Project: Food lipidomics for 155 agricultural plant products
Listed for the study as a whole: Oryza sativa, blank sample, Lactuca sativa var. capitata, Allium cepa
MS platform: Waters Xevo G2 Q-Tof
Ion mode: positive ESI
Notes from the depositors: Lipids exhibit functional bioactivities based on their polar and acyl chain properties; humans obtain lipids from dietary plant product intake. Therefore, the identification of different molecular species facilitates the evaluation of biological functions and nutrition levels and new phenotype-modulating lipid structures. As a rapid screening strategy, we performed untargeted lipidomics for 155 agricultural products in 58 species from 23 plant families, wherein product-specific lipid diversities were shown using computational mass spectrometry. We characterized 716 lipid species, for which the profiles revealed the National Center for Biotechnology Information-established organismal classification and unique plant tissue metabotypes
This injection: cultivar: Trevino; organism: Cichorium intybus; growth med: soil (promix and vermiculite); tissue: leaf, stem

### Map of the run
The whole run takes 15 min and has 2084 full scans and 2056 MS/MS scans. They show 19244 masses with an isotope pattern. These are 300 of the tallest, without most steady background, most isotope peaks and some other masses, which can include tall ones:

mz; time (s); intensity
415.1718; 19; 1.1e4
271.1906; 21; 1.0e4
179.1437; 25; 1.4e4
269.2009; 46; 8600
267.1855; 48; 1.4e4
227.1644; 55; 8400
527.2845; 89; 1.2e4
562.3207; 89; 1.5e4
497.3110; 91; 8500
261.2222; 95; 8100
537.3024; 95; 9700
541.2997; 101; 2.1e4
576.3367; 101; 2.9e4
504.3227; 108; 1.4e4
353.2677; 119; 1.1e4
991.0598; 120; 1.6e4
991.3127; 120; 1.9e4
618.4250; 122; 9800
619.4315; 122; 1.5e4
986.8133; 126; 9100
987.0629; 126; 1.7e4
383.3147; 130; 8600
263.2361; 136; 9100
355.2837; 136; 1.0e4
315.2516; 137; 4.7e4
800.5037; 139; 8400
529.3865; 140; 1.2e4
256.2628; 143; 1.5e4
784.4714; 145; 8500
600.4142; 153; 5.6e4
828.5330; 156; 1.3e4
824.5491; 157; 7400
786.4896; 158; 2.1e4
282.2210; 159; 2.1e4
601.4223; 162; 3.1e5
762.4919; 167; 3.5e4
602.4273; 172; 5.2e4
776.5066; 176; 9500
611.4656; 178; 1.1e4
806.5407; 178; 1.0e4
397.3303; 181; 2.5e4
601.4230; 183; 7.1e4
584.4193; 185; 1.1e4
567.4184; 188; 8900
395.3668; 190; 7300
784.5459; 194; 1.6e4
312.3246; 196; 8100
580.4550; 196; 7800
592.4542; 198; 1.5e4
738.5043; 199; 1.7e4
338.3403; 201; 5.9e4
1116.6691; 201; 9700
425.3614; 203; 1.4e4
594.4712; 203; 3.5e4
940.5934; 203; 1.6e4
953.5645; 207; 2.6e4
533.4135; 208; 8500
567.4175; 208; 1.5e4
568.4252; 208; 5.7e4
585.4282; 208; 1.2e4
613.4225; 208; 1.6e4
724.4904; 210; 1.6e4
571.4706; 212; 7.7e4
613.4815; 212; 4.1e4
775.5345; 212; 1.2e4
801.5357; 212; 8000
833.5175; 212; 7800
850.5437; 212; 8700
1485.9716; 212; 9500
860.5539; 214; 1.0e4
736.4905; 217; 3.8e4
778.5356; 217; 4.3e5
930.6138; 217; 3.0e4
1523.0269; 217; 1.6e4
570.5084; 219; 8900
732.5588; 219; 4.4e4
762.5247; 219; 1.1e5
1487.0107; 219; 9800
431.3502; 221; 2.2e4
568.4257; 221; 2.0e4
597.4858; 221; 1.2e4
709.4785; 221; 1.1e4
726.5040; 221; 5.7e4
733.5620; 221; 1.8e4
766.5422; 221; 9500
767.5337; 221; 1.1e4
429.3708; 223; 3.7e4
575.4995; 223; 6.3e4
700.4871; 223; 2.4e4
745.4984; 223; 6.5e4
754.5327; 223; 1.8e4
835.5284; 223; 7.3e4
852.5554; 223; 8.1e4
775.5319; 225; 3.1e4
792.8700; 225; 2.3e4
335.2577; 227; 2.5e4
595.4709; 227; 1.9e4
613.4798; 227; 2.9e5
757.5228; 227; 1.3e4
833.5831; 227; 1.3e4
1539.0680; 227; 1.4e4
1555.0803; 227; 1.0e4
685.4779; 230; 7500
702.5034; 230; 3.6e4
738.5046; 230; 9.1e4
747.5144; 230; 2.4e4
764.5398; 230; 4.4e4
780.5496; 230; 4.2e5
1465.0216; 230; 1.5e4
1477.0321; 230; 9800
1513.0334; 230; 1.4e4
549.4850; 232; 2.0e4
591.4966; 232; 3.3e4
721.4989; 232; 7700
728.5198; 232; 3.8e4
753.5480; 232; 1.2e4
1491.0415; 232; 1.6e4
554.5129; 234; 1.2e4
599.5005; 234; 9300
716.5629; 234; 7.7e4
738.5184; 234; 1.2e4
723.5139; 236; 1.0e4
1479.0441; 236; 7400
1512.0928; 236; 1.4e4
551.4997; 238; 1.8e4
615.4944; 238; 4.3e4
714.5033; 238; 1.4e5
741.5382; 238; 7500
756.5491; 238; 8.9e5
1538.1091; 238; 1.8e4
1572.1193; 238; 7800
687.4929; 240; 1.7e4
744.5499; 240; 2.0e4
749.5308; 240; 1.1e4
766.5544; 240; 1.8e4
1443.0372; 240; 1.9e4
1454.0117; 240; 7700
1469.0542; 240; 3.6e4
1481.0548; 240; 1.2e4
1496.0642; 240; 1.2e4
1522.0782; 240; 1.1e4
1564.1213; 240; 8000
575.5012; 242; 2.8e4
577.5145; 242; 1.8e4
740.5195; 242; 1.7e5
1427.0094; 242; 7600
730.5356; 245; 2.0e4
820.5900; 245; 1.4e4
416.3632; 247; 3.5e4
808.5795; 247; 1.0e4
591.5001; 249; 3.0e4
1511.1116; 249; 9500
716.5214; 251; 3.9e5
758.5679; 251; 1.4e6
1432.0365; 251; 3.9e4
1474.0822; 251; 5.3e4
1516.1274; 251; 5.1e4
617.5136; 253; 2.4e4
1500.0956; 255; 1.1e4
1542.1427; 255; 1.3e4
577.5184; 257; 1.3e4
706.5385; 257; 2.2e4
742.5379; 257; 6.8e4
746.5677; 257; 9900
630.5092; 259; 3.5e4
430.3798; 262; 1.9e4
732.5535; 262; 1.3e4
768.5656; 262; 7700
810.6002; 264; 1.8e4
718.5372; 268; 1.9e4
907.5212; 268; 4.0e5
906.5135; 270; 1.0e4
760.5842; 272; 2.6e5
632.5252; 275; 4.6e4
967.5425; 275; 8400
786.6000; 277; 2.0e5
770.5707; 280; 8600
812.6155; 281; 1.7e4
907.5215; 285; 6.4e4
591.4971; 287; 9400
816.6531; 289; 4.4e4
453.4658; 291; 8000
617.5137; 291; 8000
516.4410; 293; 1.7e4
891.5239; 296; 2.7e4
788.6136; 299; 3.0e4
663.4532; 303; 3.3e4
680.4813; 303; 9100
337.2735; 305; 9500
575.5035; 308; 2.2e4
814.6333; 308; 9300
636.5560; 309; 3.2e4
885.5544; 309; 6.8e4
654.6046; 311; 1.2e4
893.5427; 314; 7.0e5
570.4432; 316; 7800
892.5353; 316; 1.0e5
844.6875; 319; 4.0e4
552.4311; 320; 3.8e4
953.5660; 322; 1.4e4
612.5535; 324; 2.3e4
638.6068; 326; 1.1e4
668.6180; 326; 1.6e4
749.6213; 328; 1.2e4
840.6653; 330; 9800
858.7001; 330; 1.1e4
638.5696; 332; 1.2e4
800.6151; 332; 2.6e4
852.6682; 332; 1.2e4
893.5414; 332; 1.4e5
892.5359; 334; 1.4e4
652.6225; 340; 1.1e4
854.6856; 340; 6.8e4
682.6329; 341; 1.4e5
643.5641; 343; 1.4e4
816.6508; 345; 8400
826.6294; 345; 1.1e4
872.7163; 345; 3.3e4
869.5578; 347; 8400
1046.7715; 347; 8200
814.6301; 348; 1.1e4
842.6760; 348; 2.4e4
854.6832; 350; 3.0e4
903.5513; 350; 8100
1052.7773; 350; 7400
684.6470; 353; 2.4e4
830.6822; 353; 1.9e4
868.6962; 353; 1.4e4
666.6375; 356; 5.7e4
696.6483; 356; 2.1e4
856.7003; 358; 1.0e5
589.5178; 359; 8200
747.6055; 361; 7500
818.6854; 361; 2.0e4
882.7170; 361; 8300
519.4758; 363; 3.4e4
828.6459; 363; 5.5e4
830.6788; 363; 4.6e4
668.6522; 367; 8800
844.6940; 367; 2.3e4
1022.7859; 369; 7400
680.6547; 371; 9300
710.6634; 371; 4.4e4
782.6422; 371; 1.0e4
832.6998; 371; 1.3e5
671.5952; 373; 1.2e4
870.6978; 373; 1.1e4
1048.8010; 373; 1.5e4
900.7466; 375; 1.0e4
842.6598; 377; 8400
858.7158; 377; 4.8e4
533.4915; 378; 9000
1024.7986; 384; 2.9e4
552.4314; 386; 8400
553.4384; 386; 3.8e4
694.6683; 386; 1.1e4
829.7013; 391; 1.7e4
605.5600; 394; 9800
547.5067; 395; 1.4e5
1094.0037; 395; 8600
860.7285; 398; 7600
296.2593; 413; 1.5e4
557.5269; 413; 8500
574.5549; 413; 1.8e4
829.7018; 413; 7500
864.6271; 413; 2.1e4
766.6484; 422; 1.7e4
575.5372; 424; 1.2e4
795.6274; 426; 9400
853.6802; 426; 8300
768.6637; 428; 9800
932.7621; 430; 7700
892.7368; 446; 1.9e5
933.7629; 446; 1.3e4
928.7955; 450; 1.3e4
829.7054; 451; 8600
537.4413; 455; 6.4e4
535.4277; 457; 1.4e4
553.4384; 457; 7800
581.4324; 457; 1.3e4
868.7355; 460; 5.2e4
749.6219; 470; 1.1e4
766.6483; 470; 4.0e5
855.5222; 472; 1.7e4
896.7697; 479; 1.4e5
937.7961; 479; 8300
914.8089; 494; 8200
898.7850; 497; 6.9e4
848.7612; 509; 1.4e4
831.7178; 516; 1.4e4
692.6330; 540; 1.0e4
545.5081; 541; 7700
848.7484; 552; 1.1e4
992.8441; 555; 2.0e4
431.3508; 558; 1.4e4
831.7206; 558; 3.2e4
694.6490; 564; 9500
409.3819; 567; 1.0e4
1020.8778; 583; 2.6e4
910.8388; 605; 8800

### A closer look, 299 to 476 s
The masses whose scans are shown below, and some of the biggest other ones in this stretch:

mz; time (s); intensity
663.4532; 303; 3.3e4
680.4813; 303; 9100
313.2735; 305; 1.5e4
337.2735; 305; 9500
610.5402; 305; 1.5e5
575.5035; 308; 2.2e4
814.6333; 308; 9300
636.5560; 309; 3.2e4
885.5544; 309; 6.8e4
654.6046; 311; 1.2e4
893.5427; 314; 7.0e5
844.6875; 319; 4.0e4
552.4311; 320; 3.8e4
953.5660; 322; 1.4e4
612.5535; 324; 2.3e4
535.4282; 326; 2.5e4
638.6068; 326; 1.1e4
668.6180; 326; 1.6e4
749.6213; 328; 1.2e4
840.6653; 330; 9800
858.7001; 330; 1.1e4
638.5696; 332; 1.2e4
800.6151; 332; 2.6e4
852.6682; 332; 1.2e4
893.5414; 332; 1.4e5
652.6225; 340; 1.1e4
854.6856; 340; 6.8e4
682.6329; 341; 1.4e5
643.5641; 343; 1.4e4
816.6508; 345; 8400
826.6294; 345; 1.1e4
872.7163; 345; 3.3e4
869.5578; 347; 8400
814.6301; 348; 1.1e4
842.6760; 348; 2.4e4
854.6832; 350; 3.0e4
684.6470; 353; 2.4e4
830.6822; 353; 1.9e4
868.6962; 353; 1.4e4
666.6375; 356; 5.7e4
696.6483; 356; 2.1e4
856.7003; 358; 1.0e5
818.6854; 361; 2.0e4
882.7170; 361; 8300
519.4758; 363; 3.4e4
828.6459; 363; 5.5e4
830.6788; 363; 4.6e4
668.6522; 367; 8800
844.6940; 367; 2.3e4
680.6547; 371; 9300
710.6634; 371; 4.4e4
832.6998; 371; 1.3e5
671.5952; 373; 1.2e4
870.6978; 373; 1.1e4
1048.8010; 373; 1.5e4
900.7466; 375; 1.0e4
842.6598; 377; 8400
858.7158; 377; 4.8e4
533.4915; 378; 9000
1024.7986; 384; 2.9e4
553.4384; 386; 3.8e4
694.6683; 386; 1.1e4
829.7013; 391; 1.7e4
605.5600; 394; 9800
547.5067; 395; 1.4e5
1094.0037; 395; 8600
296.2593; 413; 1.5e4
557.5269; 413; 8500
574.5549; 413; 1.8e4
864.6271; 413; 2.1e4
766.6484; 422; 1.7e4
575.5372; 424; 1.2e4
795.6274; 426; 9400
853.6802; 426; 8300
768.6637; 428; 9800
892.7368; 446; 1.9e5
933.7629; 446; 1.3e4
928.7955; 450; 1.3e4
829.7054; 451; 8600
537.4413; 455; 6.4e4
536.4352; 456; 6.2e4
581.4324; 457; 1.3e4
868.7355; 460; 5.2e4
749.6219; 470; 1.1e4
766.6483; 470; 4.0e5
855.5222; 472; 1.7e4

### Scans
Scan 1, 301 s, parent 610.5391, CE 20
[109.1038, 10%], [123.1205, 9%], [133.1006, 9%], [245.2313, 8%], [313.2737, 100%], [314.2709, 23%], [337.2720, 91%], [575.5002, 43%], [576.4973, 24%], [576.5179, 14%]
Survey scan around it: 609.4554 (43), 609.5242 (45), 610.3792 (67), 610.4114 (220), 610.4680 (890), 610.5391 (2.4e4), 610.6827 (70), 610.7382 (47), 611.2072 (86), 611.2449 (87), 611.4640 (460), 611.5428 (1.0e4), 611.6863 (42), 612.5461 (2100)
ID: The ion is C37H72NO5+. (p = 0.99). Class: Glycerolipids.
Peak formulas, by exact mass:
m/z 576.4973 C36H66NO4+
m/z 575.5002 C37H67O4+
m/z 337.2720 C21H37O3+
m/z 314.2709 C18H36NO3+
m/z 313.2737 C19H37O3+
m/z 133.1006 C10H13+

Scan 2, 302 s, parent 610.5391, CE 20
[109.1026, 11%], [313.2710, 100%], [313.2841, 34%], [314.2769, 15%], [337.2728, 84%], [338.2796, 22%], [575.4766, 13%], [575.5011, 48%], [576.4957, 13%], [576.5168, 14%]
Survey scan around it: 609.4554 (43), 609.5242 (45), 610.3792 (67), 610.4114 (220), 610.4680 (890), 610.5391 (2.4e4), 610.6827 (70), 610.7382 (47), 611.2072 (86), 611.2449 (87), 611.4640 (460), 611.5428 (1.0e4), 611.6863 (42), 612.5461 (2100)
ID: diacylglycerol; DG 16:0_18:2; C37H68O5; [M+NH4]+. Double-bond positions are not determined.
Peak formulas, by exact mass:
m/z 576.4957 C36H66NO4+
m/z 575.5011 C37H67O4+
m/z 337.2728 C21H37O3+

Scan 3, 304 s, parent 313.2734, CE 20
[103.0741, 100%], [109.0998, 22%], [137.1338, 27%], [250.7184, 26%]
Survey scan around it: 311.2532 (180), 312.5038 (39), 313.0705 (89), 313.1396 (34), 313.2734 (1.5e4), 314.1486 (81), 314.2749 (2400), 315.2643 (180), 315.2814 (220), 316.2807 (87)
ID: Appears at about the same time as scan 1, which has this ion among its fragments, so it may be a piece broken off in the ion source. From this scan alone: Ion formula probably C19H37O3+. This scan alone may not settle the call.

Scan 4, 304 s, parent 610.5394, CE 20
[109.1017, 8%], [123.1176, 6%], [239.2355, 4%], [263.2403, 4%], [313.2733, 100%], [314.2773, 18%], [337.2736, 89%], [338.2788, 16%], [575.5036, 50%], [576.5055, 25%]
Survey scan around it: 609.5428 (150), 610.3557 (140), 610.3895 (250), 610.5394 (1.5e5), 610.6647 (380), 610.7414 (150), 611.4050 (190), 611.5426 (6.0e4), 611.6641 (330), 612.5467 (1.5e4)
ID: DG 16:0_18:2, C37H68O5, [M+NH4]+; diacylglycerol by its class-specific fragments.
Peak formulas, by exact mass:
m/z 575.5036 C37H67O4+
m/z 337.2736 C21H37O3+
m/z 313.2733 C19H37O3+
m/z 239.2355 C16H31O+
m/z 123.1176 C9H15+
m/z 109.1017 C8H13+

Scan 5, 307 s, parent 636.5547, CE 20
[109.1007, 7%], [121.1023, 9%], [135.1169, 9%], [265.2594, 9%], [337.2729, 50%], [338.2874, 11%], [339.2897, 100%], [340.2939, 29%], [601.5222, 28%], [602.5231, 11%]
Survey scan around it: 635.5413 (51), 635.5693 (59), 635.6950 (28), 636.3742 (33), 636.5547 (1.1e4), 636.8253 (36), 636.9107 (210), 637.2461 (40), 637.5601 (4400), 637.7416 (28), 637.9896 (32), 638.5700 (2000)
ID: Lipid: DG 18:1_18:2 (C39H70O5, [M+NH4]+).
Peak formulas, by exact mass:
m/z 601.5222 C39H69O4+
m/z 339.2897 C21H39O3+
m/z 337.2729 C21H37O3+
m/z 135.1169 C10H15+
m/z 121.1023 C9H13+
m/z 109.1007 C8H13+

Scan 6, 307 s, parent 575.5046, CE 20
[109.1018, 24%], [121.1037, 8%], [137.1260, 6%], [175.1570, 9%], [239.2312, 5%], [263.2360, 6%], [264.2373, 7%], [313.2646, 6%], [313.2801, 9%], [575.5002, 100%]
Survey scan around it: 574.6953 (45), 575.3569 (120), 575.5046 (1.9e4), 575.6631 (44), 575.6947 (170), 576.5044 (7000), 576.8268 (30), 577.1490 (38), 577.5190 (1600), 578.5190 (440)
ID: Ion formula probably C37H67O4+. This scan alone may not settle the call.

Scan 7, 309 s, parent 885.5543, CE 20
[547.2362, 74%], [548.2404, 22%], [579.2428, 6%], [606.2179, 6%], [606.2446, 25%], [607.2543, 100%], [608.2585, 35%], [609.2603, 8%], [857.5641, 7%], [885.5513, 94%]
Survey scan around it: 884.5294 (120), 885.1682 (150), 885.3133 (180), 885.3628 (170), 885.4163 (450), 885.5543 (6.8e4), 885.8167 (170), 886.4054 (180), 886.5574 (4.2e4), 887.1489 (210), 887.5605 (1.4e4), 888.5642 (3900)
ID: C55H73N4O6+; most likely C55H72N4O6 as [M+H]+. No structure assigned. (p = 0.89). Class: Tetrapyrroles and derivatives.
Peak formulas, by exact mass:
m/z 885.5513 C55H73N4O6+ precursor
m/z 607.2543 C35H35N4O6+
m/z 606.2446 C35H34N4O6+•
m/z 547.2362 C33H31N4O4+

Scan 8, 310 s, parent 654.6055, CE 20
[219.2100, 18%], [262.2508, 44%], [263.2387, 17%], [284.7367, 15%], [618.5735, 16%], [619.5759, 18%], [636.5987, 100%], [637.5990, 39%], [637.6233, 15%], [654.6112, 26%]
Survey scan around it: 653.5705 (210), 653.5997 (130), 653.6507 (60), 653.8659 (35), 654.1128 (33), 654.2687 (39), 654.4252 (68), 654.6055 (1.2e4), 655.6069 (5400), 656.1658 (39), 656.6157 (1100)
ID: The ion is C40H80NO5+. This scan alone may not settle the call.

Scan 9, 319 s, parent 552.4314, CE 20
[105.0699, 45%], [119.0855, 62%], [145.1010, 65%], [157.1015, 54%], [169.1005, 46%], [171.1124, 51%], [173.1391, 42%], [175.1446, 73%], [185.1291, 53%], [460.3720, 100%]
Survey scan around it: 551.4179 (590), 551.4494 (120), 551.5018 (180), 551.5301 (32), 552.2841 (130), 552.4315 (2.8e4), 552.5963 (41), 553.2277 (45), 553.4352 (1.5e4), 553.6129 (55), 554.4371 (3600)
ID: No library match. Formula: undetermined. Fragments with one fitting formula: 173.1391 C7H17N4O+, 157.1015 C12H13+, 145.1010 C11H13+, 119.0855 C9H11+, 105.0699 C8H9+.

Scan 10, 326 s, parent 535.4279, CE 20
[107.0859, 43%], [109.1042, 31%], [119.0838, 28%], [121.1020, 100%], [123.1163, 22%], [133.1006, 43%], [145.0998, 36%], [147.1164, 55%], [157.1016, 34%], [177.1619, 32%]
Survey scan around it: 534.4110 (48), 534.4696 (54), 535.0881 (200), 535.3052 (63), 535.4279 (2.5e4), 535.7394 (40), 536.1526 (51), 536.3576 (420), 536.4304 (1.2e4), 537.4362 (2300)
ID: Ion formula probably C40H55+. (p = 0.57).
Peak formulas, by exact mass:
m/z 157.1016 C12H13+
m/z 147.1164 C11H15+
m/z 133.1006 C10H13+
m/z 123.1163 C9H15+
m/z 121.1020 C9H13+
m/z 107.0859 C8H11+

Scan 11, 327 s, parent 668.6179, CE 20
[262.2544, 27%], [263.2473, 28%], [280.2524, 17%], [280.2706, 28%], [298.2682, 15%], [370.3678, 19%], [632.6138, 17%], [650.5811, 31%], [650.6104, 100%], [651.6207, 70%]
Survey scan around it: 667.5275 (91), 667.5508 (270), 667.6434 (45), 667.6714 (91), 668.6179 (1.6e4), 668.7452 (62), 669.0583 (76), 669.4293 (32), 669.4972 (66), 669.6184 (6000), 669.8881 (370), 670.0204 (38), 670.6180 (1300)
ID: A weak lead: Cer 41:1;O4, C41H81NO5, [M+H]+. (p = 0.58).
Peak formulas, by exact mass:
m/z 650.6104 C41H80NO4+
m/z 370.3678 C23H48NO2+
m/z 262.2544 C18H32N+

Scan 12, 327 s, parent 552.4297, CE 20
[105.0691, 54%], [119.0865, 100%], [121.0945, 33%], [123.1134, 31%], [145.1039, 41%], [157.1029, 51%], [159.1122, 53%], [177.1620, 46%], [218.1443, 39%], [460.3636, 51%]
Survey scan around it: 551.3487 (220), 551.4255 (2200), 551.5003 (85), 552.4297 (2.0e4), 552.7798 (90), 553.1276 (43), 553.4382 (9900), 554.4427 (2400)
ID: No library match. Formula: undetermined. Fragments with one fitting formula: 119.0865 C9H11+.

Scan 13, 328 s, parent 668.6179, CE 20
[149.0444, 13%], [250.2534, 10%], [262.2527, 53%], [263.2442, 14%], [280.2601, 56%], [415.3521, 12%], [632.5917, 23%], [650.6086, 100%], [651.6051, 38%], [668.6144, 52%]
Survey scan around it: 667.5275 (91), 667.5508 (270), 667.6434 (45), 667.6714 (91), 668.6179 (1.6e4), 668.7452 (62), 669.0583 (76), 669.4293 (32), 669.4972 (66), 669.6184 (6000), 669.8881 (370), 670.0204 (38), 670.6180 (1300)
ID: A weak lead: Cer 41:1;O4, C41H81NO5, [M+H]+. (p = 0.64).
Peak formulas, by exact mass:
m/z 668.6144 C41H82NO5+ precursor
m/z 650.6086 C41H80NO4+
m/z 262.2527 C18H32N+
m/z 250.2534 C17H32N+
m/z 149.0444 C5H9O5+

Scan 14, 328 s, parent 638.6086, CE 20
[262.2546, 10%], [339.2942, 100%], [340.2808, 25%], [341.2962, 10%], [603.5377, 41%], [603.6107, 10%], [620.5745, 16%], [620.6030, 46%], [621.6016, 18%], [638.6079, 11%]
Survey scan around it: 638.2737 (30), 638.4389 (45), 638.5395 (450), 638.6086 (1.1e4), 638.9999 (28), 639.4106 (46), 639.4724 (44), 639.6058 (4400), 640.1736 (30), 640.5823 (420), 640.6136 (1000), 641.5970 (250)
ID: Ion formula probably C40H80NO4+.

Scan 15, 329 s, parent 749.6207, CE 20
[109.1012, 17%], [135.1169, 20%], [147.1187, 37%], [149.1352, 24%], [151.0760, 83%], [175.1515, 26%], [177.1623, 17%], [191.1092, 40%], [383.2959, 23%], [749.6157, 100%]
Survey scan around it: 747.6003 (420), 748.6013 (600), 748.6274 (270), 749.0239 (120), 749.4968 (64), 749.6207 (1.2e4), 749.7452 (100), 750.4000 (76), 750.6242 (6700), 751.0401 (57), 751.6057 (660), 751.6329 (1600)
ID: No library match. Formula: undetermined. Fragments with one fitting formula: 135.1169 C10H15+, 109.1012 C8H13+.

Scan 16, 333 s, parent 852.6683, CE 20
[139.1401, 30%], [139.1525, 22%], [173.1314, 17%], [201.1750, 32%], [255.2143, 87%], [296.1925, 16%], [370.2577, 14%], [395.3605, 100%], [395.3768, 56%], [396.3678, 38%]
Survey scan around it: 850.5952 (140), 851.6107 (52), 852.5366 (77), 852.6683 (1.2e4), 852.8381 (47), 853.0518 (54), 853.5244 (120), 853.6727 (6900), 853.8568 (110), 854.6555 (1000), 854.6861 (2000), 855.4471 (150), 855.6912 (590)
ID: Ion formula probably C53H90NO7+. This scan alone may not settle the call. Some main peaks are unassigned, so the spectrum may be mixed.

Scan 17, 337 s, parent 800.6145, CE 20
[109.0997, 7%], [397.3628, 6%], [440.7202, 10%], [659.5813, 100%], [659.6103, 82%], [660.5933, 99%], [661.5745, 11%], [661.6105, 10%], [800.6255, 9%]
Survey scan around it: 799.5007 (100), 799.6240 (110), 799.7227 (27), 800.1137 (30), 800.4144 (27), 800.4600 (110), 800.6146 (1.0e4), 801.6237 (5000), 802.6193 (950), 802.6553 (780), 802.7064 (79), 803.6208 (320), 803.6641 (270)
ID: The ion is C45H87NO8P+. (p = 0.99). Class: Glycerophospholipids.
Peak formulas, by exact mass:
m/z 800.6255 C45H87NO8P+ precursor
m/z 661.6105 C43H81O4+
m/z 661.5745 C42H77O5+
m/z 660.5933 C42H78NO4+
m/z 659.6103 C40H84O4P+

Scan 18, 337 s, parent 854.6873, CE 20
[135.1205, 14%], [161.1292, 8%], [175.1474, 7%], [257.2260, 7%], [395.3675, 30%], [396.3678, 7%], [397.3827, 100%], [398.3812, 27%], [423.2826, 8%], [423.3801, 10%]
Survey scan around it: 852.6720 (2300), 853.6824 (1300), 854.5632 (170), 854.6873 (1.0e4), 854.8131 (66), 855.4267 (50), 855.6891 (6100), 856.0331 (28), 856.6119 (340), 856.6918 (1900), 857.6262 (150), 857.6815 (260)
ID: C53H92NO7+; most likely C53H88O7 as [M+NH4]+. No structure assigned. (p = 0.93). Class: Steroids and steroid derivatives. This scan alone may not settle the call.
Peak formulas, by exact mass:
m/z 397.3827 C29H49+
m/z 395.3675 C29H47+
m/z 257.2260 C19H29+
m/z 175.1474 C13H19+
Ranked candidates for C53H88O7 [M+NH4]+:
CCC=CCC=CCC=CCCCCCCCC(=O)OCC1OC(OC2CCC3(C)C(=CCC4C3CCC3(C)C(C(C)CCC(CC)C(C)C)CCC43)C2)C(O)C(O)C1O (26%)
CCCCCCC=CCC=CCCCCCCCC(=O)OCC1OC(OC2CCC3(C)C(=CCC4C3CCC3(C)C(C(C)C=CC(C)C(C)C)CCC43)C2)C(O)C(O)C1O (4%)
none of these (70%)

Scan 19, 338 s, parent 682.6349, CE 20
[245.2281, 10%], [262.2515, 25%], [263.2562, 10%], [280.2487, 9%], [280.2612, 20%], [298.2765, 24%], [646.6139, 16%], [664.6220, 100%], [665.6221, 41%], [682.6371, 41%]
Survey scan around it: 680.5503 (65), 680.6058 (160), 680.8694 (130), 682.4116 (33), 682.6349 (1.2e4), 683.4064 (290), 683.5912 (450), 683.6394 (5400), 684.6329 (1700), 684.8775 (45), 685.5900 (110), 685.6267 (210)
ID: C42H84NO5+; most likely C42H83NO5 as [M+H]+. No structure assigned. (p = 0.84).
Peak formulas, by exact mass:
m/z 682.6371 C42H84NO5+ precursor
m/z 664.6220 C42H82NO4+
m/z 646.6139 C42H80NO3+
m/z 262.2515 C18H32N+
m/z 245.2281 C18H29+

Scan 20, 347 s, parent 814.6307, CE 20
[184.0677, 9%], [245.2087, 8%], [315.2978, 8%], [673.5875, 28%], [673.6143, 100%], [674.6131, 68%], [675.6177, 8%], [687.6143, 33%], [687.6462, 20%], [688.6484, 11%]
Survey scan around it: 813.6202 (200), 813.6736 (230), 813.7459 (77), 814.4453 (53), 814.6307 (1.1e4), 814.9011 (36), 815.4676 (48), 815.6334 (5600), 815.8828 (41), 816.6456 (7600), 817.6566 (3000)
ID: Ion formula probably C46H89NO8P+. This scan alone may not settle the call. (p = 0.73).
Peak formulas, by exact mass:
m/z 673.6143 C44H81O4+
m/z 673.5875 C40H82O5P+

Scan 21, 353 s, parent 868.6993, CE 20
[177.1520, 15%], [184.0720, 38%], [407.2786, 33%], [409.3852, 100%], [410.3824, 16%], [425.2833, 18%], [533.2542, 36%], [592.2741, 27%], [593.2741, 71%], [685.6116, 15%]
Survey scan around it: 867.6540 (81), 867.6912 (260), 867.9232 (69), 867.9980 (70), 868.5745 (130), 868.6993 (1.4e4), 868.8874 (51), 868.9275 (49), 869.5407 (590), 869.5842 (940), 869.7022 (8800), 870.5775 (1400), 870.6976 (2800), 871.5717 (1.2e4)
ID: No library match. Formula: undetermined.

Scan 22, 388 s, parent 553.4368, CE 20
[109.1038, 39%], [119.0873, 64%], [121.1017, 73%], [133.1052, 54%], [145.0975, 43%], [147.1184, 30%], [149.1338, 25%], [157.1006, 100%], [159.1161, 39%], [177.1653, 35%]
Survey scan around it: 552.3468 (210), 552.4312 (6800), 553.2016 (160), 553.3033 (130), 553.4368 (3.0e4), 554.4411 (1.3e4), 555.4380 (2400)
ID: Ion formula probably C40H57O+. This scan alone may not settle the call. Some main peaks are unassigned, so the spectrum may be mixed.

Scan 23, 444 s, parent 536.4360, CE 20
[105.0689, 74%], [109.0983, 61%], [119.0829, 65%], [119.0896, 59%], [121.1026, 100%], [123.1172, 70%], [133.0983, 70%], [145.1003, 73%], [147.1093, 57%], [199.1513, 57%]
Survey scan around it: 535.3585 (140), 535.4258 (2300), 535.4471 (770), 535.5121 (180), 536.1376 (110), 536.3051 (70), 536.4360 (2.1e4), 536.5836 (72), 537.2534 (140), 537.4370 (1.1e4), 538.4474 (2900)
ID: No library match. Formula: undetermined. Fragments with one fitting formula: 123.1172 C9H15+.

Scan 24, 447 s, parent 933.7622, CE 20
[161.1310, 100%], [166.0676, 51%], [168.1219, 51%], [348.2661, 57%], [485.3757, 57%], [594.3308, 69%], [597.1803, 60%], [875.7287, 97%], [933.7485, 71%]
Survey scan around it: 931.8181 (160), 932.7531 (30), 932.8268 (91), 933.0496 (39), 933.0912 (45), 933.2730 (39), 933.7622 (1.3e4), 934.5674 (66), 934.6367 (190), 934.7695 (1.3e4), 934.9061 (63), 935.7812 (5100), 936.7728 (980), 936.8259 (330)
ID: Ion formula probably C59H101N2O6+. Another ion of the same compound would help confirm this.

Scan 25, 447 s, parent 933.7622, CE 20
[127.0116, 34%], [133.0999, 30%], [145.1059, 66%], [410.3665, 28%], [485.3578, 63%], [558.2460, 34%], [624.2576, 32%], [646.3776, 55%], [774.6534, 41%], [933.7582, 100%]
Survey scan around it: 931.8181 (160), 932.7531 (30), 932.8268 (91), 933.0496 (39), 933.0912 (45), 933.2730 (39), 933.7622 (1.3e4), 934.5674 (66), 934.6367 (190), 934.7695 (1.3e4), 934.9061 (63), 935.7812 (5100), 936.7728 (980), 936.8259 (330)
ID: The ion is C59H101N2O6+. Another ion of the same compound would help confirm this.

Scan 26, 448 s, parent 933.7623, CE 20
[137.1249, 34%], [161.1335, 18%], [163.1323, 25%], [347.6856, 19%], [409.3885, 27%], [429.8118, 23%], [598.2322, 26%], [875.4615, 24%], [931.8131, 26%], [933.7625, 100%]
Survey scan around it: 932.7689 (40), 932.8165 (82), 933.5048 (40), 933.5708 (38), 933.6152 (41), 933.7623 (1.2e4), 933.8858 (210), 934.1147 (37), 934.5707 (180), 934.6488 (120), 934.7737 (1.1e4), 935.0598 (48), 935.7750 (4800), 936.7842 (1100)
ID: The ion is C59H101N2O6+. Another ion of the same compound would help confirm this.

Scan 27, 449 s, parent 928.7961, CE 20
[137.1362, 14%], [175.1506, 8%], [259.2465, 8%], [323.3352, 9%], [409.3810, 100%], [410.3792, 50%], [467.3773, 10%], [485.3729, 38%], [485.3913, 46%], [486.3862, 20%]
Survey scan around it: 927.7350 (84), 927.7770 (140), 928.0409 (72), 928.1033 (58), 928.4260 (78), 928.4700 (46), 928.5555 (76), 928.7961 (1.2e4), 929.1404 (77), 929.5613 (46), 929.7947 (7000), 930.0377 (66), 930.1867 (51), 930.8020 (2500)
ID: Ion formula probably C58H106NO7+. (p = 0.74).
Peak formulas, by exact mass:
m/z 486.3862 C35H50O+•
m/z 467.3773 C31H49NO2+•
m/z 410.3792 C29H48N+
m/z 409.3810 C30H49+

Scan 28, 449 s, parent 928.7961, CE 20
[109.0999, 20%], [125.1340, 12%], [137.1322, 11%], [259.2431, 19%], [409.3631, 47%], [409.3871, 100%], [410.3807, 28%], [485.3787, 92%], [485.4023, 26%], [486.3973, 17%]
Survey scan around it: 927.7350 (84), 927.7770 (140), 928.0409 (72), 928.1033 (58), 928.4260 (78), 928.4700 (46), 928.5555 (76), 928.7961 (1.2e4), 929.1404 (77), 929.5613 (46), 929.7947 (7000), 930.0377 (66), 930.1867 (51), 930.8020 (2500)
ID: Ion formula probably C58H106NO7+. This scan alone may not settle the call. (p = 0.73).
Peak formulas, by exact mass:
m/z 486.3973 C31H52NO3+
m/z 485.3787 C35H49O+
m/z 410.3807 C29H48N+
m/z 259.2431 C19H31+
m/z 137.1322 C10H17+

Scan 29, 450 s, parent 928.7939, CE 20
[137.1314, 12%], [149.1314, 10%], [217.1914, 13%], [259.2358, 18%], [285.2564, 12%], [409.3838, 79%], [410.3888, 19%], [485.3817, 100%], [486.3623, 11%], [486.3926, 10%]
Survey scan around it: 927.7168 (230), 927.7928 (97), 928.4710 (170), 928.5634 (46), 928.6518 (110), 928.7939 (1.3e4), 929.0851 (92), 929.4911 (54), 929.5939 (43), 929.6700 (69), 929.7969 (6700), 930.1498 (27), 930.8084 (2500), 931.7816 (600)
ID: C58H106NO7+; most likely C58H102O7 as [M+NH4]+. No structure assigned. (p = 0.75).
Peak formulas, by exact mass:
m/z 486.3926 C31H52NO3+
m/z 485.3817 C28H53O6+
m/z 409.3838 C30H49+
m/z 285.2564 C21H33+
m/z 149.1314 C11H17+
m/z 137.1314 C10H17+
Ranked candidates for C58H102O7 [M+NH4]+:
CCCCCCCCCCCCCCCCCCCCCCCC(=O)OCC1OC(OC2CCC3(C)C(=CCC4C3CCC3(C)C(C(C)C=CC(C)C(C)C)CCC43)C2)C(O)C(O)C1O (19%)
CCCCCCCCCCCCCCCCCCCCCCC(=O)OCC1OC(OC2CCC3(C)C(=CCC4C3CCC3(C)C(C(C)C=CC(CC)C(C)C)CCC43)C2)C(O)C(O)C1O (6%)
CCCCCCCCCCC=CCCCCCCCCCCCC(=O)OCC1OC(OC2CCC3(C)C(=CCC4C3CCC3(C)C(C(C)CCC(C)C(C)C)CCC43)C2)C(O)C(O)C1O (6%)
none of these (69%)

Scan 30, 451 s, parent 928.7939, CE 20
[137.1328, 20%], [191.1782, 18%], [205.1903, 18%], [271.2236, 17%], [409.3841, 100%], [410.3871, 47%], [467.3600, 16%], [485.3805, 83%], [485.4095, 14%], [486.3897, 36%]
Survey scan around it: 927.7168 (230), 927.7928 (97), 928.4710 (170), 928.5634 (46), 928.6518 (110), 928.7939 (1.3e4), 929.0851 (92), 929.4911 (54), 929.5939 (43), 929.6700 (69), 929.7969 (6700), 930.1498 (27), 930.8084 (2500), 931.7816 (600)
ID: C58H106NO7+; most likely C58H102O7 as [M+NH4]+. No structure assigned. (p = 0.75).
Peak formulas, by exact mass:
m/z 467.3600 C27H49NO5+•
m/z 409.3841 C30H49+
m/z 191.1782 C14H23+
m/z 137.1328 C10H17+
Ranked candidates for C58H102O7 [M+NH4]+:
CCCCCCCCCCCCCCCCCCCCCCCC(=O)OCC1OC(OC2CCC3(C)C(=CCC4C3CCC3(C)C(C(C)C=CC(C)C(C)C)CCC43)C2)C(O)C(O)C1O (21%)
CCCCCCCCCCCCCCCCCCCCCCC(=O)OCC1OC(OC2CCC3(C)C(=CCC4C3CCC3(C)C(C(C)C=CC(CC)C(C)C)CCC43)C2)C(O)C(O)C1O (14%)
CCCCCCCCCCC=CCCCCCCCCCCCC(=O)OCC1OC(OC2CCC3(C)C(=CCC4C3CCC3(C)C(C(C)CCC(C)C(C)C)CCC43)C2)C(O)C(O)C1O (9%)
none of these (56%)

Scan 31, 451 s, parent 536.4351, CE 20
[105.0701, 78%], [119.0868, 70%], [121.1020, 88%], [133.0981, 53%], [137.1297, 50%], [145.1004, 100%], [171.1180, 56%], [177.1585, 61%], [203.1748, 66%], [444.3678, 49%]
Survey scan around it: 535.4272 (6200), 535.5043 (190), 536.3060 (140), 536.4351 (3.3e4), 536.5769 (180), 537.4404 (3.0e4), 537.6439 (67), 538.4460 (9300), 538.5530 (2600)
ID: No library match. Formula: undetermined. Fragments with one fitting formula: 171.1180 C13H15+, 121.1020 C9H13+, 105.0701 C8H9+.

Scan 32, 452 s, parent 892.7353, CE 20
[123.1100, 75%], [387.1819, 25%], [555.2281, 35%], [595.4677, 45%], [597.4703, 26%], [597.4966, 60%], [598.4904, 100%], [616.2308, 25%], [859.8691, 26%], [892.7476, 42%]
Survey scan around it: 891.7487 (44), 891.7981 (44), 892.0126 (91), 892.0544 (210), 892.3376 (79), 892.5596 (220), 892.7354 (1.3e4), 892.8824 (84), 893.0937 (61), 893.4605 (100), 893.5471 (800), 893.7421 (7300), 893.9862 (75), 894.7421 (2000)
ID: The ion is C57H98NO6+. This scan alone may not settle the call.

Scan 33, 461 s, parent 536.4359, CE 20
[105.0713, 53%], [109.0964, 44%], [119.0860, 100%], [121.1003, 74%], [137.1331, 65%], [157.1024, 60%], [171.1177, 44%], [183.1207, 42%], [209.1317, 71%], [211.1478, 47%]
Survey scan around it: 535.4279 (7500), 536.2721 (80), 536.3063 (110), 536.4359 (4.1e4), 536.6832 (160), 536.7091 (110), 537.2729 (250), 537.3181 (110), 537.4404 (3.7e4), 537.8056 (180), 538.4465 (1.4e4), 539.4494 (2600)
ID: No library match. Formula: undetermined. Fragments with one fitting formula: 171.1177 C13H15+, 137.1331 C10H17+, 119.0860 C9H11+.

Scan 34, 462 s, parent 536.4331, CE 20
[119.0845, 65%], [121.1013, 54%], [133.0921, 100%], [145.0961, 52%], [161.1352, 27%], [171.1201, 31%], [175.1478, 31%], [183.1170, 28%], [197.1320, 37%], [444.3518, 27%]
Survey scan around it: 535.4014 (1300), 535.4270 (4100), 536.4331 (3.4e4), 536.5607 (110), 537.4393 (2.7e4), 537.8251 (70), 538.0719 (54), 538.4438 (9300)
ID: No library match. Formula: undetermined. Fragments with one fitting formula: 145.0961 C6H13N2O2+, 121.1013 C9H13+.

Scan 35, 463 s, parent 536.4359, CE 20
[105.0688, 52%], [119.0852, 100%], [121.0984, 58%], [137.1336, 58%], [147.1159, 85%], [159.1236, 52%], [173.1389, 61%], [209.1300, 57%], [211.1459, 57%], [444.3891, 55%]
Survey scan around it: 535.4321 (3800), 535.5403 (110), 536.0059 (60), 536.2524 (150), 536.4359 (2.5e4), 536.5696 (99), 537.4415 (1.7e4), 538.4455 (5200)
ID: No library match. Formula: undetermined. Fragments with one fitting formula: 173.1389 C7H17N4O+, 159.1236 C6H15N4O+, 137.1336 C10H17+, 119.0852 C9H11+.

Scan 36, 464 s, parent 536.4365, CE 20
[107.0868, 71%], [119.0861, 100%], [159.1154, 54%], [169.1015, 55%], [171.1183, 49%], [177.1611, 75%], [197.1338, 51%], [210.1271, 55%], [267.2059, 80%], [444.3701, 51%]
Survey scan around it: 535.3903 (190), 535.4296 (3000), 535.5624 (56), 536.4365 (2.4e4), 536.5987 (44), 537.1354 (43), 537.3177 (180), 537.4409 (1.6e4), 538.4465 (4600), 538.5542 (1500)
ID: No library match. Formula: undetermined. Fragments with one fitting formula: 169.1015 C13H13+, 119.0861 C9H11+.

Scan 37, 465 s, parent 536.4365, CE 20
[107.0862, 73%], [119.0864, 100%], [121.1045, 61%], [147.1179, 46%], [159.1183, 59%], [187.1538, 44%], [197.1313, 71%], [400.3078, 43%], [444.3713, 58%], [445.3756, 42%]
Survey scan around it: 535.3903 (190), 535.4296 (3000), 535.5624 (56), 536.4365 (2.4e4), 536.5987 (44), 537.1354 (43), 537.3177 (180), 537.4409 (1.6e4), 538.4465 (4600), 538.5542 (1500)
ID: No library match. Formula: undetermined. Mass differences fit C3H9NO2 to 445.3756. Fragments with one fitting formula: 147.1179 C11H15+, 119.0864 C9H11+, 107.0862 C8H11+.

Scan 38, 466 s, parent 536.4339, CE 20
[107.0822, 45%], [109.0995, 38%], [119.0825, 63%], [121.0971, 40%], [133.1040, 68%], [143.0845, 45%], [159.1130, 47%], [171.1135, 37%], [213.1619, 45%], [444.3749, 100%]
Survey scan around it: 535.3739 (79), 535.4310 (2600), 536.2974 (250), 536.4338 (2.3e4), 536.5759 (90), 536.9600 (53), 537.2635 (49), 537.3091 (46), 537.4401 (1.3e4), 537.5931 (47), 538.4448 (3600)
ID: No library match. Formula: undetermined.

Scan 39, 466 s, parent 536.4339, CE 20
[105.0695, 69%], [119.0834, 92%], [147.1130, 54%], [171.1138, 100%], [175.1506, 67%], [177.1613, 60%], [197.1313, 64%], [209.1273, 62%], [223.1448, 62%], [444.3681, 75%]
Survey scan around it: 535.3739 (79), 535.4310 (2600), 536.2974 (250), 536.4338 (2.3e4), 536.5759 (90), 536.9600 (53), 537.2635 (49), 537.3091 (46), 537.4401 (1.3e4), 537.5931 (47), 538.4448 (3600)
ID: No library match. Formula: undetermined. Fragments with one fitting formula: 105.0695 C8H9+.

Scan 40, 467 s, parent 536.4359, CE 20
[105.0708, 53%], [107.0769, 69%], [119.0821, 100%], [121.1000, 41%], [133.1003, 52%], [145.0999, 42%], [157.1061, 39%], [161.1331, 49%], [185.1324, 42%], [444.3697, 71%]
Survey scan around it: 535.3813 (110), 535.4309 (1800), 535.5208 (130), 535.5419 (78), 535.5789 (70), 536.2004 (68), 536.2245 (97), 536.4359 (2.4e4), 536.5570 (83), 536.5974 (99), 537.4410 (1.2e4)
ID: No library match. Formula: undetermined. Fragments with one fitting formula: 161.1331 C12H17+, 105.0708 C8H9+.

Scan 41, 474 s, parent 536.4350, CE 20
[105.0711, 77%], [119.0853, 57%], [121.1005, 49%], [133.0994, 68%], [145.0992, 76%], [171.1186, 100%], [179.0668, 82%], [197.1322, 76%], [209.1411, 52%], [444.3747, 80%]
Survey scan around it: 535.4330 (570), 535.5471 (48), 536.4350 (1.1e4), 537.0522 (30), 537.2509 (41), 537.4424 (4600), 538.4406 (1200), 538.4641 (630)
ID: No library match. Formula: undetermined. Fragments with one fitting formula: 121.1005 C9H13+, 119.0853 C9H11+.

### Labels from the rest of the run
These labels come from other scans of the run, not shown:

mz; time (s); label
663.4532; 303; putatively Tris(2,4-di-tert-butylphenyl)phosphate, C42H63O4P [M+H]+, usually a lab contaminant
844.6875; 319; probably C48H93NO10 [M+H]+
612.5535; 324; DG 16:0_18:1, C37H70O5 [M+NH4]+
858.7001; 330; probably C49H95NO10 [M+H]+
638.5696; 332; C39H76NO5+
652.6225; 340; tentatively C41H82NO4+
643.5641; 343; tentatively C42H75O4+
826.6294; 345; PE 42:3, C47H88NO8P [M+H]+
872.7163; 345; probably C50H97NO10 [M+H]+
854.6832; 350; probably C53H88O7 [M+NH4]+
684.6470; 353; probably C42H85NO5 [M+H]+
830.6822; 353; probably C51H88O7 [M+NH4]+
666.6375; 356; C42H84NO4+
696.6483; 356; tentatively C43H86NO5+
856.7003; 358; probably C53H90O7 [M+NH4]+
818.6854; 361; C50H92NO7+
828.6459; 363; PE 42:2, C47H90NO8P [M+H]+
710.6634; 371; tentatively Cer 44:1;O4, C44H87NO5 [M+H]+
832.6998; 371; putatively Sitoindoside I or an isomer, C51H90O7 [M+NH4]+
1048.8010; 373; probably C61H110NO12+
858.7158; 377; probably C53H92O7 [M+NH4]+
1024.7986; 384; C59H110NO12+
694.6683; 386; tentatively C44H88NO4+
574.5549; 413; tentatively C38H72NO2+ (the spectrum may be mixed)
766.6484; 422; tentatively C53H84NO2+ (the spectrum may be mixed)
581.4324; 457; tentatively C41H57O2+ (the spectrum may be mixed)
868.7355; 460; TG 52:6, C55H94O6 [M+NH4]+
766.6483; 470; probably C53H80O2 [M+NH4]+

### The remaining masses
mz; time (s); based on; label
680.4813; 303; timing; probably [M+NH4]+ of the molecule that gives 663.4532 (putatively Tris(2,4-di-tert-butylphenyl)phosphate), usually a lab contaminant
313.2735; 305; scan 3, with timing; C19H37O3+, probably an in-source fragment of the molecule that gives 610.5402 (DG 16:0_18:2)
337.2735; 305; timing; probably an in-source fragment of the molecule that gives 610.5402 (DG 16:0_18:2)
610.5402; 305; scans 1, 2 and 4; DG 16:0_18:2, C37H68O5 [M+NH4]+
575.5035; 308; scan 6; tentatively C37H67O4+
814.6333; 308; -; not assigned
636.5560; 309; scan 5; DG 18:1_18:2, C39H70O5 [M+NH4]+
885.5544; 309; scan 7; probably C55H72N4O6 [M+H]+
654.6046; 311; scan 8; probably C40H80NO5+
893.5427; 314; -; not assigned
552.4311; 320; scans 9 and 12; not assigned
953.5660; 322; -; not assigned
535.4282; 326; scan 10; tentatively C40H55+
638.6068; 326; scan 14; tentatively C40H80NO4+
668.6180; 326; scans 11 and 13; tentatively Cer 41:1;O4, C41H81NO5 [M+H]+
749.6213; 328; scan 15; not assigned
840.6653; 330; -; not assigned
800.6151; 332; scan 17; C45H87NO8P+
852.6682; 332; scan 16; tentatively C53H90NO7+ (the spectrum may be mixed)
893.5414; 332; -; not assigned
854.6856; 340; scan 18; probably C53H88O7 [M+NH4]+
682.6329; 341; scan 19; probably C42H83NO5 [M+H]+
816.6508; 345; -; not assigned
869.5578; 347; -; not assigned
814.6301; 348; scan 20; tentatively C46H89NO8P+
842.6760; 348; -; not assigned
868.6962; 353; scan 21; not assigned
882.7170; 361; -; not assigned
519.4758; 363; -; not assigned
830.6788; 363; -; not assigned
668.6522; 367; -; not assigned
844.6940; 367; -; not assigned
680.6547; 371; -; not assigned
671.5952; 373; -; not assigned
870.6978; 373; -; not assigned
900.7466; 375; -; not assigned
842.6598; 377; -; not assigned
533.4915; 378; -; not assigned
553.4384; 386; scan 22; tentatively C40H57O+ (the spectrum may be mixed)
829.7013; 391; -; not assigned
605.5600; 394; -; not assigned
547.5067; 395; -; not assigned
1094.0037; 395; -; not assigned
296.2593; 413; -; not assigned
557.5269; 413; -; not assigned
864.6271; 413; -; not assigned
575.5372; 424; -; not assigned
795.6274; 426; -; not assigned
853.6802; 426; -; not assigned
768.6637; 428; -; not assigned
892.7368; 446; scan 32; probably C57H98NO6+
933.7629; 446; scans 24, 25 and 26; tentatively C59H101N2O6+
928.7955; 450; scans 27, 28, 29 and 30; probably C58H102O7 [M+NH4]+
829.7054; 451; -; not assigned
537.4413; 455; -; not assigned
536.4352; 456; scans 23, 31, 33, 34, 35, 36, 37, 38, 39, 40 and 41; not assigned
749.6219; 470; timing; probably [M+H]+ of the molecule that gives 766.6483 (C53H80O2)
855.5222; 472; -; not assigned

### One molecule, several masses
- At 303 s, 2 masses probably come from one molecule, putatively Tris(2,4-di-tert-butylphenyl)phosphate (C42H63O4P), usually a lab contaminant: 663.4532 [M+H]+ and 680.4813 [M+NH4]+.
- At 305 s, 3 masses probably come from one molecule, DG 16:0_18:2 (C37H68O5): 610.5402 [M+NH4]+, 313.2735 fragment and 337.2735 fragment.
- At 470 s, 2 masses probably come from one molecule, C53H80O2: 766.6483 [M+NH4]+ and 749.6219 [M+H]+.